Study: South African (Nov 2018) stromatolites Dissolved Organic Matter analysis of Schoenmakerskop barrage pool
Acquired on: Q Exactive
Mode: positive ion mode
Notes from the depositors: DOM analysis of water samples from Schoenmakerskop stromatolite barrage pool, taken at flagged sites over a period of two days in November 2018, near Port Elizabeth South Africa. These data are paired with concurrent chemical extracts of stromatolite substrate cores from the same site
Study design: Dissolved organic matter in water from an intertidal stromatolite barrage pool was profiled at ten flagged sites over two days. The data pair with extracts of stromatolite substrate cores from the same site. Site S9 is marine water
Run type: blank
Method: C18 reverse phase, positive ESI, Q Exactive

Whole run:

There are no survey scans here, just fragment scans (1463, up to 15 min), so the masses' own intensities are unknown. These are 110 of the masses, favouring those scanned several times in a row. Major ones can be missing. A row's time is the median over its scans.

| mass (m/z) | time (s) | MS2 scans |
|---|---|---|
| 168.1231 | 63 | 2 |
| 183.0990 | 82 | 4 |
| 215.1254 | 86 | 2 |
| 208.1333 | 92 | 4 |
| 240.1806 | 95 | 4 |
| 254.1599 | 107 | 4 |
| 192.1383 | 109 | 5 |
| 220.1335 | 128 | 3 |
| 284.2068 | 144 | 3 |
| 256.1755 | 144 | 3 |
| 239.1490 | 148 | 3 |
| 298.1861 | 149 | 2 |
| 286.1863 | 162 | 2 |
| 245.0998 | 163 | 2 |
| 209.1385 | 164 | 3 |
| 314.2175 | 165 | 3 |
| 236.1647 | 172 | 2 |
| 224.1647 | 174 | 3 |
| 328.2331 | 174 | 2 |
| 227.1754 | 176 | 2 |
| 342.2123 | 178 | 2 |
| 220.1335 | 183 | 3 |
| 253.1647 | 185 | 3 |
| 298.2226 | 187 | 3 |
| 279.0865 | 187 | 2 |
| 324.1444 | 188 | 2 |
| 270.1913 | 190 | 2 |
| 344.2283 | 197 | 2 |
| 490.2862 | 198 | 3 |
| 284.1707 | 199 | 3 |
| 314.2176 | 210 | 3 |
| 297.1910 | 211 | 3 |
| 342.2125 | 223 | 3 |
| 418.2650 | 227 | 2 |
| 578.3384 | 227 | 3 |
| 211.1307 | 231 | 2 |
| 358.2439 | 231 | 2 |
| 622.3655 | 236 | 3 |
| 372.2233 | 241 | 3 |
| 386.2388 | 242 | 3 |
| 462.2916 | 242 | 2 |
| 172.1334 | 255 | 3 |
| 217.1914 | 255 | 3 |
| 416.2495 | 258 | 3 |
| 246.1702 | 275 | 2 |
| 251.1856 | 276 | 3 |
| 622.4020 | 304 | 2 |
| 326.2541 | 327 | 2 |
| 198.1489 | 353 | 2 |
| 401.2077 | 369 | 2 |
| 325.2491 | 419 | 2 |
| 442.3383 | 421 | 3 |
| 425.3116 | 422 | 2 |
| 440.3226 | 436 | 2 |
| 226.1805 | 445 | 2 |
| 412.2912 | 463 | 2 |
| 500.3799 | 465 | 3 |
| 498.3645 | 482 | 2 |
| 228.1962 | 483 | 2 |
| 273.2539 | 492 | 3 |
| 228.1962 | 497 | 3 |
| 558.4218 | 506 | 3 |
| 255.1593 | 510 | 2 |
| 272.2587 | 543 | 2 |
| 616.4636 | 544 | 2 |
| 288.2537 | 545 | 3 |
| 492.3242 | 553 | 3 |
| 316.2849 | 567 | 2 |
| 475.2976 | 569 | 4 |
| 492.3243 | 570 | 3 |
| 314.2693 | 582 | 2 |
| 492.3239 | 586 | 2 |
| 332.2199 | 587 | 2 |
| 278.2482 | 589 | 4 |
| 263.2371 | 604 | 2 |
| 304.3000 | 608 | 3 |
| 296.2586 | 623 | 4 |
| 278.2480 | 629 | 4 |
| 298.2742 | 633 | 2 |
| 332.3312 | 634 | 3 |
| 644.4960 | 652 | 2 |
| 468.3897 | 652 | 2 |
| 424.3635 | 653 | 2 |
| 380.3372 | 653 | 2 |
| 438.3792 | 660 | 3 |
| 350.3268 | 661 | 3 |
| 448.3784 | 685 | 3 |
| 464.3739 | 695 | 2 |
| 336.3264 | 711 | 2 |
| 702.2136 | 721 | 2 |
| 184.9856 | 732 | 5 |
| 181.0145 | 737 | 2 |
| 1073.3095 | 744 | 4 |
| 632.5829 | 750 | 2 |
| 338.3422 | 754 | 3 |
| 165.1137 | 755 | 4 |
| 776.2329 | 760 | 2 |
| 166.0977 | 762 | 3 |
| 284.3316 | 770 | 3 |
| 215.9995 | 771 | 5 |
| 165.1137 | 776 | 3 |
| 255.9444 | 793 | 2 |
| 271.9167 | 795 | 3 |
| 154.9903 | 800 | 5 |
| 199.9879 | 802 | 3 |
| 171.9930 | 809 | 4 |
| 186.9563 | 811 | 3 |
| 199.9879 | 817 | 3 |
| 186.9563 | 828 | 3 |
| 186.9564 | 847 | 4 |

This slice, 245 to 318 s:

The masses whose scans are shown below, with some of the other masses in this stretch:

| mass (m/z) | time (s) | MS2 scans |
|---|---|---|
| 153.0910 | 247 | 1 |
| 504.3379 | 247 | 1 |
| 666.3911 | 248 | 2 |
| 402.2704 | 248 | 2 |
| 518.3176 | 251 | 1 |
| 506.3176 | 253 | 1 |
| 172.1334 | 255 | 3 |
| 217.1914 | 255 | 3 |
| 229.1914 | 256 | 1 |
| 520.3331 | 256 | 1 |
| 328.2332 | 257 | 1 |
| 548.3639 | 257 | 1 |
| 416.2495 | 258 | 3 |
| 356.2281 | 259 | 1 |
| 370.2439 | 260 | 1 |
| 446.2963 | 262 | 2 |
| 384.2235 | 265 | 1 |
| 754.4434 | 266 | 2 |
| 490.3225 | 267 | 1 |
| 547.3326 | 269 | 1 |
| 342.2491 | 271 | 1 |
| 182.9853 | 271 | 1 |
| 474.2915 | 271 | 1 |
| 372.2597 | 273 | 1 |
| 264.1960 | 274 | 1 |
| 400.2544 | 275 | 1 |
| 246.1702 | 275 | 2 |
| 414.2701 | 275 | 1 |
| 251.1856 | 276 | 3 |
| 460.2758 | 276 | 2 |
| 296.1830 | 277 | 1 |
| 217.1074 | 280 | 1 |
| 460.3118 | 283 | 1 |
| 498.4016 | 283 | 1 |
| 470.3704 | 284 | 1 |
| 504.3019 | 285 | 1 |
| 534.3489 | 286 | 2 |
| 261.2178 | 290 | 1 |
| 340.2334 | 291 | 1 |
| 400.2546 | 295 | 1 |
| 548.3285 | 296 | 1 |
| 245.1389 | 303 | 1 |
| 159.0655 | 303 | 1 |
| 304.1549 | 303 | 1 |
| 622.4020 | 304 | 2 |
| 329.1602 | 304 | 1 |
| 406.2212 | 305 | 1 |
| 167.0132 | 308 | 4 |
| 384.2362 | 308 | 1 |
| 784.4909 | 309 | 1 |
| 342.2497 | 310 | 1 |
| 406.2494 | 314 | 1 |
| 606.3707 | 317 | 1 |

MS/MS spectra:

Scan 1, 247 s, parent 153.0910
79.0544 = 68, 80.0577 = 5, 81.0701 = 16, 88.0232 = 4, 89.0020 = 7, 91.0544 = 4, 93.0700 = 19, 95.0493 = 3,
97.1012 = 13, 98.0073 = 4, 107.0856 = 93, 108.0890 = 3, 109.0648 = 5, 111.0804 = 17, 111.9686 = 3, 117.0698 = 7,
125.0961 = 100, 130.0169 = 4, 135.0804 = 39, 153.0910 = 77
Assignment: The ion is C9H13O2+. May be an in-source fragment. Estimated probability 1.00.
Peak formulas, by exact mass: 79.0544: C6H7+; 81.0701: C6H9+; 91.0544: C7H7+; 93.0700: C7H9+; 97.1012: C7H13+; 107.0856: C8H11+; 109.0648: C7H9O+; 111.0804: C7H11O+; 117.0698: C9H9+; 125.0961: C8H13O+; 135.0804: C9H11O+; 153.0910: precursor

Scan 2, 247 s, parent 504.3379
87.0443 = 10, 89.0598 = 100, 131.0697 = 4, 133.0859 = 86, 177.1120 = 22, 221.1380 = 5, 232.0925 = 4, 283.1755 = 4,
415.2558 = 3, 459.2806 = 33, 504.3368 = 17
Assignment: Ion C22H50NO11+, likely [M+NH4]+ of C22H46O11; structure open. Estimated probability 0.94. Likely class: Organooxygen compounds.
Peak formulas, by exact mass: 87.0443: C4H7O2+; 89.0598: C4H9O2+; 133.0859: C6H13O3+; 177.1120: C8H17O4+; 221.1380: C10H21O5+; 283.1755: C12H27O7+; 459.2806: C20H43O11+; 504.3368: precursor
Structure candidates for C22H46O11 [M+NH4]+, most likely first: CCOCCOCCOCCOCCOCCOCCOCCOCCOCCOCCO 58%; OCCOCCOCCOCCOCCCCOCCOCCOCCOCCOCCO 3%; something else 39%

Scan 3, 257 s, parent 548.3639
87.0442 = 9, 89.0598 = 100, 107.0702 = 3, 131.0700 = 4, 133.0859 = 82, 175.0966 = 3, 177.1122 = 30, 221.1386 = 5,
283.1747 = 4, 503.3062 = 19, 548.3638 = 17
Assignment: Ion C24H54NO12+, likely [M+NH4]+ of C24H50O12; structure open. Estimated probability 0.95. Likely class: Organooxygen compounds.
Peak formulas, by exact mass: 87.0442: C4H7O2+; 89.0598: C4H9O2+; 131.0700: C6H11O3+; 133.0859: C6H13O3+; 177.1122: C8H17O4+; 221.1386: C10H21O5+; 283.1747: C12H27O7+; 503.3062: C22H47O12+; 548.3638: precursor
Structure candidates for C24H50O12 [M+NH4]+, most likely first: CCOCCOCCOCCOCCOCCOCCOCCOCCOCCOCCOCCO (in silico) 13%; something else 87%

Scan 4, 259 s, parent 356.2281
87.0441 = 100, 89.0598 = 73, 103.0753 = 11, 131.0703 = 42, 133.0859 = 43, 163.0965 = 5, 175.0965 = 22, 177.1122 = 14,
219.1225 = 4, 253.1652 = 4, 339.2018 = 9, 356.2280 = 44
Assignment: Ion C15H34NO8+, likely [M+NH4]+ of C15H30O8; structure open. Estimated probability 0.92.
Peak formulas, by exact mass: 87.0441: C4H7O2+; 89.0598: C4H9O2+; 103.0753: C5H11O2+; 131.0703: C6H11O3+; 133.0859: C6H13O3+; 163.0965: C7H15O4+; 175.0965: C8H15O4+; 177.1122: C8H17O4+; 253.1652: C11H25O6+; 339.2018: C15H31O8+; 356.2280: precursor
Structure candidates for C15H30O8 [M+NH4]+, most likely first: COCCOCCOCCOCCOCCOCCC(=O)OC 40%; COCCOCCOCCOCCOCCOCCOCC=O 4%; something else 56%

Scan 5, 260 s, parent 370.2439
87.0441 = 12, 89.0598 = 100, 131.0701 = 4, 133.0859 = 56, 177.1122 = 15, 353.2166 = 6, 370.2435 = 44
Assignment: Ion C16H36NO8+, likely [M+NH4]+ of C16H32O8; structure open. Estimated probability 0.89.
Peak formulas, by exact mass: 87.0441: C4H7O2+; 89.0598: C4H9O2+; 133.0859: C6H13O3+; 177.1122: C8H17O4+; 353.2166: C16H33O8+; 370.2435: precursor
Structure candidates, most likely first: 1,4,7,10,13,16,19,22-octaoxacyclotetracosane, C1COCCOCCOCCOCCOCCOCCOCCO1 as [M+NH4]+ 35%; NCCOCCOCCOCCOCCOCCOCCOCCO as [M+H]+ 4%; something else 61%

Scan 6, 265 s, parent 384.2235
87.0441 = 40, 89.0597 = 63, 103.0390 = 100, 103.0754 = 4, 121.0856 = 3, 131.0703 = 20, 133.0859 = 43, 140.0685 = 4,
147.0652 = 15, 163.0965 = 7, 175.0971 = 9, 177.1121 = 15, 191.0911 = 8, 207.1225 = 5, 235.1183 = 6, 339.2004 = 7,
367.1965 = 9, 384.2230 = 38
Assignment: Ion C16H34NO9+, likely [M+NH4]+ of C16H30O9; structure open. Estimated probability 0.93.
Peak formulas, by exact mass: 87.0441: C4H7O2+; 89.0597: C4H9O2+; 103.0390: C4H7O3+; 131.0703: C6H11O3+; 133.0859: C6H13O3+; 147.0652: C6H11O4+; 163.0965: C7H15O4+; 175.0971: C8H15O4+; 177.1121: C8H17O4+; 191.0911: C8H15O5+; 207.1225: C9H19O5+; 235.1183: C10H19O6+; 339.2004: C15H31O8+; 367.1965: C16H31O9+; 384.2230: precursor
Structure candidates for C16H30O9 [M+NH4]+, most likely first: O=C1COCCOCCOCCOCCOCCOCCOCCO1 (in silico) 19%; something else 81%

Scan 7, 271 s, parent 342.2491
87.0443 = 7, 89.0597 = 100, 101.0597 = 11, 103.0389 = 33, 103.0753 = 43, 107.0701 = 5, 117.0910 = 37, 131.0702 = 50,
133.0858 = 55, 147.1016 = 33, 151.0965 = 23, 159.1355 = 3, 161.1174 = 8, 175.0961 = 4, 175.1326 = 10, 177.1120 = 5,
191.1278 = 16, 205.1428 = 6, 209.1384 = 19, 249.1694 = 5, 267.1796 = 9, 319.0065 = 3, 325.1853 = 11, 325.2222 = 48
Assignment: Ion C15H36NO7+, likely [M+NH4]+ of C15H32O7; structure open. Estimated probability 0.96. Likely class: Organooxygen compounds.
Peak formulas, by exact mass: 87.0443: C4H7O2+; 89.0597: C4H9O2+; 101.0597: C5H9O2+; 103.0389: C4H7O3+; 103.0753: C5H11O2+; 107.0701: C4H11O3+; 117.0910: C6H13O2+; 131.0702: C6H11O3+; 133.0858: C6H13O3+; 147.1016: C7H15O3+; 151.0965: C6H15O4+; 161.1174: C8H17O3+; 175.0961: C8H15O4+; 175.1326: C9H19O3+; 177.1120: C8H17O4+; 209.1384: C9H21O5+; 249.1694: C12H25O5+; 267.1796: C12H27O6+; 325.2222: C15H33O7+
Structure candidates for C15H32O7 [M+NH4]+, most likely first: OCCCOCCCOCCCOCCOCCOCCO (in silico) 6%; CC(O)COC(C)COC(C)COCCOCCOCCO (in silico) 4%; CC(CO)OCC(C)OCC(C)OCCOCCOCCO (in silico) 4%; something else 86%

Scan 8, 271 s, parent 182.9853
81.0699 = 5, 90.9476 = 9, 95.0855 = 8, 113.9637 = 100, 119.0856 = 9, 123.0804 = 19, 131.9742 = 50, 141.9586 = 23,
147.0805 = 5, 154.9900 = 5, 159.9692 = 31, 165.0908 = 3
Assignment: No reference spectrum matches. No confident formula.

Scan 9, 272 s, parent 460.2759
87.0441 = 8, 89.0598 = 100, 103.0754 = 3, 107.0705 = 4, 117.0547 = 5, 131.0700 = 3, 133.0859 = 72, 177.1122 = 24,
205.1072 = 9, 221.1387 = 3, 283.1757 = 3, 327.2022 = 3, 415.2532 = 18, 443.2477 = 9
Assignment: Ion C19H42NO11+, likely [M+NH4]+ of C19H38O11; structure open. Estimated probability 0.94. Likely class: Carboxylic acids and derivatives.
Peak formulas, by exact mass: 87.0441: C4H7O2+; 89.0598: C4H9O2+; 117.0547: C5H9O3+; 133.0859: C6H13O3+; 177.1122: C8H17O4+; 205.1072: C9H17O5+; 415.2532: C18H39O10+; 443.2477: C19H39O11+
Structure candidates for C19H38O11 [M+NH4]+, most likely first: O=COCCOCCOCCOCCOCCOCCOCCOCCOCCO (in silico) 18%; O=C(O)CCOCCOCCOCCOCCOCCOCCOCCOCCO 12%; something else 70%

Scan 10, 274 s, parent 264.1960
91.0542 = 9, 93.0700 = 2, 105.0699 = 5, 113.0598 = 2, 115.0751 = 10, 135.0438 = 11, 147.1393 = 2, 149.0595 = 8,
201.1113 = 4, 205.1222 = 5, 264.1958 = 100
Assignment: The ion is C16H26NO2+. Estimated probability 1.00.
Peak formulas, by exact mass: 91.0542: C7H7+; 93.0700: C7H9+; 105.0699: C8H9+; 113.0598: C6H9O2+; 115.0751: C6H11O2+; 135.0438: C8H7O2+; 149.0595: C9H9O2+; 205.1222: C13H17O2+; 264.1958: precursor

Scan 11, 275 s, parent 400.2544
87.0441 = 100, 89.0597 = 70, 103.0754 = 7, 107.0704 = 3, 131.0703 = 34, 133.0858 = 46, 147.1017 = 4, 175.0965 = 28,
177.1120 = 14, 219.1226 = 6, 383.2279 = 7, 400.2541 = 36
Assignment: Ion C17H38NO9+, likely [M+NH4]+ of C17H34O9; structure open. Estimated probability 0.99.
Peak formulas, by exact mass: 87.0441: C4H7O2+; 89.0597: C4H9O2+; 103.0754: C5H11O2+; 131.0703: C6H11O3+; 133.0858: C6H13O3+; 147.1017: C7H15O3+; 175.0965: C8H15O4+; 177.1120: C8H17O4+; 219.1226: C10H19O5+; 383.2279: C17H35O9+; 400.2541: precursor

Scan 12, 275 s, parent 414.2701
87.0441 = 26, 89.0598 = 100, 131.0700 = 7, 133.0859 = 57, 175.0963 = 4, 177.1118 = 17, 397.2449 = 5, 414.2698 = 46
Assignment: The ion is C18H40NO9+. Estimated probability 0.99. Likely class: Organooxygen compounds.
Peak formulas, by exact mass: 87.0441: C4H7O2+; 89.0598: C4H9O2+; 131.0700: C6H11O3+; 133.0859: C6H13O3+; 177.1118: C8H17O4+; 414.2698: precursor
Structure candidates, most likely first: C=COCCOCCOCCOCCOCCOCCOCCOCCO as [M+NH4]+ 45%; NCCOCCOCCOCCOCCOCCOCCOCCOCCO as [M+H]+ 21%; CCCC(=O)OCCOCCOCCOCCOCCOCCOCCO as [M+NH4]+ 4%; something else 30%

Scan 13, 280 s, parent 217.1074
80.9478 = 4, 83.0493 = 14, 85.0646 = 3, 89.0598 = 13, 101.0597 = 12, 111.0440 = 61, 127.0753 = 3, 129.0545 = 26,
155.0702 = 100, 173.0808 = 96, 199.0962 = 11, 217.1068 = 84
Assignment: The ion is C10H17O5+. Estimated probability 0.99.
Peak formulas, by exact mass: 83.0493: C5H7O+; 89.0598: C4H9O2+; 101.0597: C5H9O2+; 111.0440: C6H7O2+; 129.0545: C6H9O3+; 155.0702: C8H11O3+; 173.0808: C8H13O4+; 199.0962: C10H15O4+; 217.1068: precursor

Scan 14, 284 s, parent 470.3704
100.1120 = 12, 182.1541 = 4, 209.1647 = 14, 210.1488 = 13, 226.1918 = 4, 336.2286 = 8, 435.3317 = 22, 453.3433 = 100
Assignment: [M+NH4]+ of C24H44N4O4; best candidate, uncertain: O=C1CCCCC(=O)NCCCCCCNC(=O)CCCCC(=O)NCCCCCCN1. Estimated probability 0.68. Likely class: Lactams.
Peak formulas, by exact mass: 100.1120: C6H14N+; 209.1647: C12H21N2O+; 210.1488: C12H20NO2+; 226.1918: C12H24N3O+; 435.3317: C24H43N4O3+; 453.3433: C24H45N4O4+
Structure candidates for C24H44N4O4 [M+NH4]+, most likely first: O=C1CCCCC(=O)NCCCCCCNC(=O)CCCCC(=O)NCCCCCCN1 68%; something else 32%

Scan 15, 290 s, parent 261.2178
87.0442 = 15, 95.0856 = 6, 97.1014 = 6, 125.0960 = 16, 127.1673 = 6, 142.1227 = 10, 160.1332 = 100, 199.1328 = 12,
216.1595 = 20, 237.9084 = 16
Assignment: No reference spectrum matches. Ranked ion formulas (unconfirmed): C13H29N2O3+, score 0.48. Losses from the precursor: C2H7N to 216.1595. Small ions: 160.1332 C8H18NO2+, 142.1227 C8H16NO+, 125.0960 C8H13O+, 97.1014 C7H13+, 95.0856 C7H11+, 87.0442 C4H7O2+.

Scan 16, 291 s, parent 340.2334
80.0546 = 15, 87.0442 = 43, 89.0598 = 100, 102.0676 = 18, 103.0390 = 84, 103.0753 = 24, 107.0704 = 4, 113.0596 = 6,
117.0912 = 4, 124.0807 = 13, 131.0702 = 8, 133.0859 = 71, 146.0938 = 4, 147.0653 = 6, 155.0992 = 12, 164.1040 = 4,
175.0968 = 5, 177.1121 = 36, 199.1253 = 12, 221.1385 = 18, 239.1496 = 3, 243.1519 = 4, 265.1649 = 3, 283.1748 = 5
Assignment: Ion formula probably C15H34NO7+. This spectrum alone may not be enough to confirm it. Estimated probability 0.66.
Peak formulas, by exact mass: 87.0442: C4H7O2+; 89.0598: C4H9O2+; 103.0390: C4H7O3+; 103.0753: C5H11O2+; 107.0704: C4H11O3+; 113.0596: C6H9O2+; 117.0912: C6H13O2+; 131.0702: C6H11O3+; 133.0859: C6H13O3+; 147.0653: C6H11O4+; 175.0968: C8H15O4+; 177.1121: C8H17O4+; 221.1385: C10H21O5+; 283.1748: C12H27O7+
Structure candidates for C15H30O7 [M+NH4]+, most likely first: C=CCOCCOCCOCCOCCOCCOCCO 15%; C=C(C)OCCOCCOCCOCCOCCOCCO 3%; something else 82%

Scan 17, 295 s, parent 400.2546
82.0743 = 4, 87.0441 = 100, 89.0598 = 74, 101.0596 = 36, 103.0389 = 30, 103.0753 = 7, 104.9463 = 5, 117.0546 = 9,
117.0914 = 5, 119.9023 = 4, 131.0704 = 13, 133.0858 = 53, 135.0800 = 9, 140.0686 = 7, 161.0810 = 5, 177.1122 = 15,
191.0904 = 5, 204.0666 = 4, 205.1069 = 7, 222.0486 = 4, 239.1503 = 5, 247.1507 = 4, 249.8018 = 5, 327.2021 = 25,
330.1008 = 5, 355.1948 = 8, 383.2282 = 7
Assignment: Ion C17H38NO9+, likely [M+NH4]+ of C17H34O9; structure open. Estimated probability 0.93.
Peak formulas, by exact mass: 87.0441: C4H7O2+; 89.0598: C4H9O2+; 101.0596: C5H9O2+; 103.0389: C4H7O3+; 103.0753: C5H11O2+; 117.0546: C5H9O3+; 117.0914: C6H13O2+; 131.0704: C6H11O3+; 133.0858: C6H13O3+; 135.0800: C9H11O+; 161.0810: C7H13O4+; 177.1122: C8H17O4+; 205.1069: C9H17O5+; 327.2021: C14H31O8+; 383.2282: C17H35O9+
Structure candidates for C17H34O9 [M+NH4]+, most likely first: COCCOCCOCCOCCOCCOCCOCCC(=O)OC 16%; CCOC(=O)CCOCCOCCOCCOCCOCCOCCO 12%; something else 72%

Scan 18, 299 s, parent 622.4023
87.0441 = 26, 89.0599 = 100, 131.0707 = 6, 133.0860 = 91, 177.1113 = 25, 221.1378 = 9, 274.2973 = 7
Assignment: Ion C27H60NO14+, likely [M+NH4]+ of C27H56O14; structure open. Estimated probability 0.95. Likely class: Organooxygen compounds.
Peak formulas, by exact mass: 87.0441: C4H7O2+; 89.0599: C4H9O2+; 131.0707: C6H11O3+; 133.0860: C6H13O3+; 177.1113: C8H17O4+; 221.1378: C10H21O5+

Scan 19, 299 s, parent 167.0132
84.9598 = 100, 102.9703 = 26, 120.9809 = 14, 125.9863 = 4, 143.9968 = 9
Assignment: Likely inorganic or metal-containing ion. Estimated probability 0.80.

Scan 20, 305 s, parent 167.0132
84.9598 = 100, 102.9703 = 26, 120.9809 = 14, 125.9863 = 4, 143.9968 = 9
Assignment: Likely inorganic or metal-containing ion. Estimated probability 0.80.

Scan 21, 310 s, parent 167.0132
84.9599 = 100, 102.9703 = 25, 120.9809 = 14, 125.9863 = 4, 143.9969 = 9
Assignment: Likely inorganic or metal-containing ion. Estimated probability 0.80.

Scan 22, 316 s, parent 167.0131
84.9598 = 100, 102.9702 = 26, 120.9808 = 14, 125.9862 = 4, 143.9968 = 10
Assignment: Likely inorganic or metal-containing ion. Estimated probability 0.80.

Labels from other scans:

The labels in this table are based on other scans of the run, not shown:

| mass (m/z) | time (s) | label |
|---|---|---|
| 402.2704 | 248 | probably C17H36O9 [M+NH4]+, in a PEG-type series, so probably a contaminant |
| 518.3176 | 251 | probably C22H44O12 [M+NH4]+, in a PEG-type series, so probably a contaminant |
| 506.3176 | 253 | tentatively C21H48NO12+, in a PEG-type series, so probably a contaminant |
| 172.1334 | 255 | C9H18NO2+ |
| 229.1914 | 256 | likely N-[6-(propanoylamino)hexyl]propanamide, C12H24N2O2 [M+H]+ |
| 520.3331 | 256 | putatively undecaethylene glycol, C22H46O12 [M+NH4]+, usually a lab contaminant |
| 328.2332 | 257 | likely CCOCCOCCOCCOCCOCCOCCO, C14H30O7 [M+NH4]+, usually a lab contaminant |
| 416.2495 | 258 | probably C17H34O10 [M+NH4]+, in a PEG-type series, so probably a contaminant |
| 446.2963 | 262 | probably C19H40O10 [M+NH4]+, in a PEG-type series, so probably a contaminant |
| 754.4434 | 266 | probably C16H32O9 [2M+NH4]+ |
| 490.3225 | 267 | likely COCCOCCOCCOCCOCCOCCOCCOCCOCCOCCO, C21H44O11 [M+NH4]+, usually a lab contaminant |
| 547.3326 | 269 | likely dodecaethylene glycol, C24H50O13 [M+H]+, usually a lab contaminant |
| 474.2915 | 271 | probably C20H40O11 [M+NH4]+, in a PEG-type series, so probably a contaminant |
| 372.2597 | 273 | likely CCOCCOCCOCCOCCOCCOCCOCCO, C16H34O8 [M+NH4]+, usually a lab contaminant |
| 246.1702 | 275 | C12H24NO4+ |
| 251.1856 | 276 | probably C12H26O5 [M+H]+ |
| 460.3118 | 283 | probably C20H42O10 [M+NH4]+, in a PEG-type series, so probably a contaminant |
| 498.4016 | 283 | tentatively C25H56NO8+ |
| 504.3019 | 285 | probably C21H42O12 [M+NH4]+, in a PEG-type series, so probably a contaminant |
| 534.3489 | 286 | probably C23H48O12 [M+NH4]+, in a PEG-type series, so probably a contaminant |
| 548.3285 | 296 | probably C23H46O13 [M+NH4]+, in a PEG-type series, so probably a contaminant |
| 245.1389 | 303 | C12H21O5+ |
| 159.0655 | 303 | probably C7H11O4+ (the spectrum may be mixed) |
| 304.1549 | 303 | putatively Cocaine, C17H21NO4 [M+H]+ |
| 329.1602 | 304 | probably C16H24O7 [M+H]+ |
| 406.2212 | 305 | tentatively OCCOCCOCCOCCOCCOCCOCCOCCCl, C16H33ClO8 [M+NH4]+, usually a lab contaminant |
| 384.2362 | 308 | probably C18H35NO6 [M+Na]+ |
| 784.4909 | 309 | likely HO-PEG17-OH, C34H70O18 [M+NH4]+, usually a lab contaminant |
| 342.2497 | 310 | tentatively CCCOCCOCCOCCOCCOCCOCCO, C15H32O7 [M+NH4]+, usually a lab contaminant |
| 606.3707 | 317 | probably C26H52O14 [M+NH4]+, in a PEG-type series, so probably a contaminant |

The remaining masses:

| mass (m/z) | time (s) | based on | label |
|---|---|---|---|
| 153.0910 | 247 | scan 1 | C9H13O2+ |
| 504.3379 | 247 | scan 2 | probably C22H46O11 [M+NH4]+, in a PEG-type series, so probably a contaminant |
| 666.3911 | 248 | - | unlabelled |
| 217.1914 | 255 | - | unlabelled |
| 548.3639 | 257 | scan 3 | probably C24H50O12 [M+NH4]+, in a PEG-type series, so probably a contaminant |
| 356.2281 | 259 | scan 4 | probably C15H30O8 [M+NH4]+, in a PEG-type series, so probably a contaminant |
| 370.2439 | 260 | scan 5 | probably C16H32O8 [M+NH4]+, in a PEG-type series, so probably a contaminant |
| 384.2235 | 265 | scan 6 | probably C16H30O9 [M+NH4]+ |
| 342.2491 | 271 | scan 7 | probably C15H32O7 [M+NH4]+, in a PEG-type series, so probably a contaminant |
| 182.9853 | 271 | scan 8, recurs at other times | unlabelled (perhaps background, or a peak's tail) |
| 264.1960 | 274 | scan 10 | C16H26NO2+ |
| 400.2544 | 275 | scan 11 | probably C17H34O9 [M+NH4]+, in a PEG-type series, so probably a contaminant |
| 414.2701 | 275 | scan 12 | C18H40NO9+, in a PEG-type series, so probably a contaminant |
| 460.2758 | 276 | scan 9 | probably C19H38O11 [M+NH4]+, in a PEG-type series, so probably a contaminant |
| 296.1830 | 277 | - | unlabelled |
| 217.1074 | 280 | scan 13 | C10H17O5+ |
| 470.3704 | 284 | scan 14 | tentatively O=C1CCCCC(=O)NCCCCCCNC(=O)CCCCC(=O)NCCCCCCN1, C24H44N4O4 [M+NH4]+, usually a lab contaminant |
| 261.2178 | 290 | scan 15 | unlabelled |
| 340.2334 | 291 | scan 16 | tentatively C15H34NO7+ |
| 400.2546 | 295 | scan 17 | probably C17H34O9 [M+NH4]+, in a PEG-type series, so probably a contaminant |
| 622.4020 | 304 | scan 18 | probably C27H56O14 [M+NH4]+, in a PEG-type series, so probably a contaminant |
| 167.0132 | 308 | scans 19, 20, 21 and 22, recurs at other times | probably an inorganic or metal-containing ion (perhaps background, or a peak's tail) |
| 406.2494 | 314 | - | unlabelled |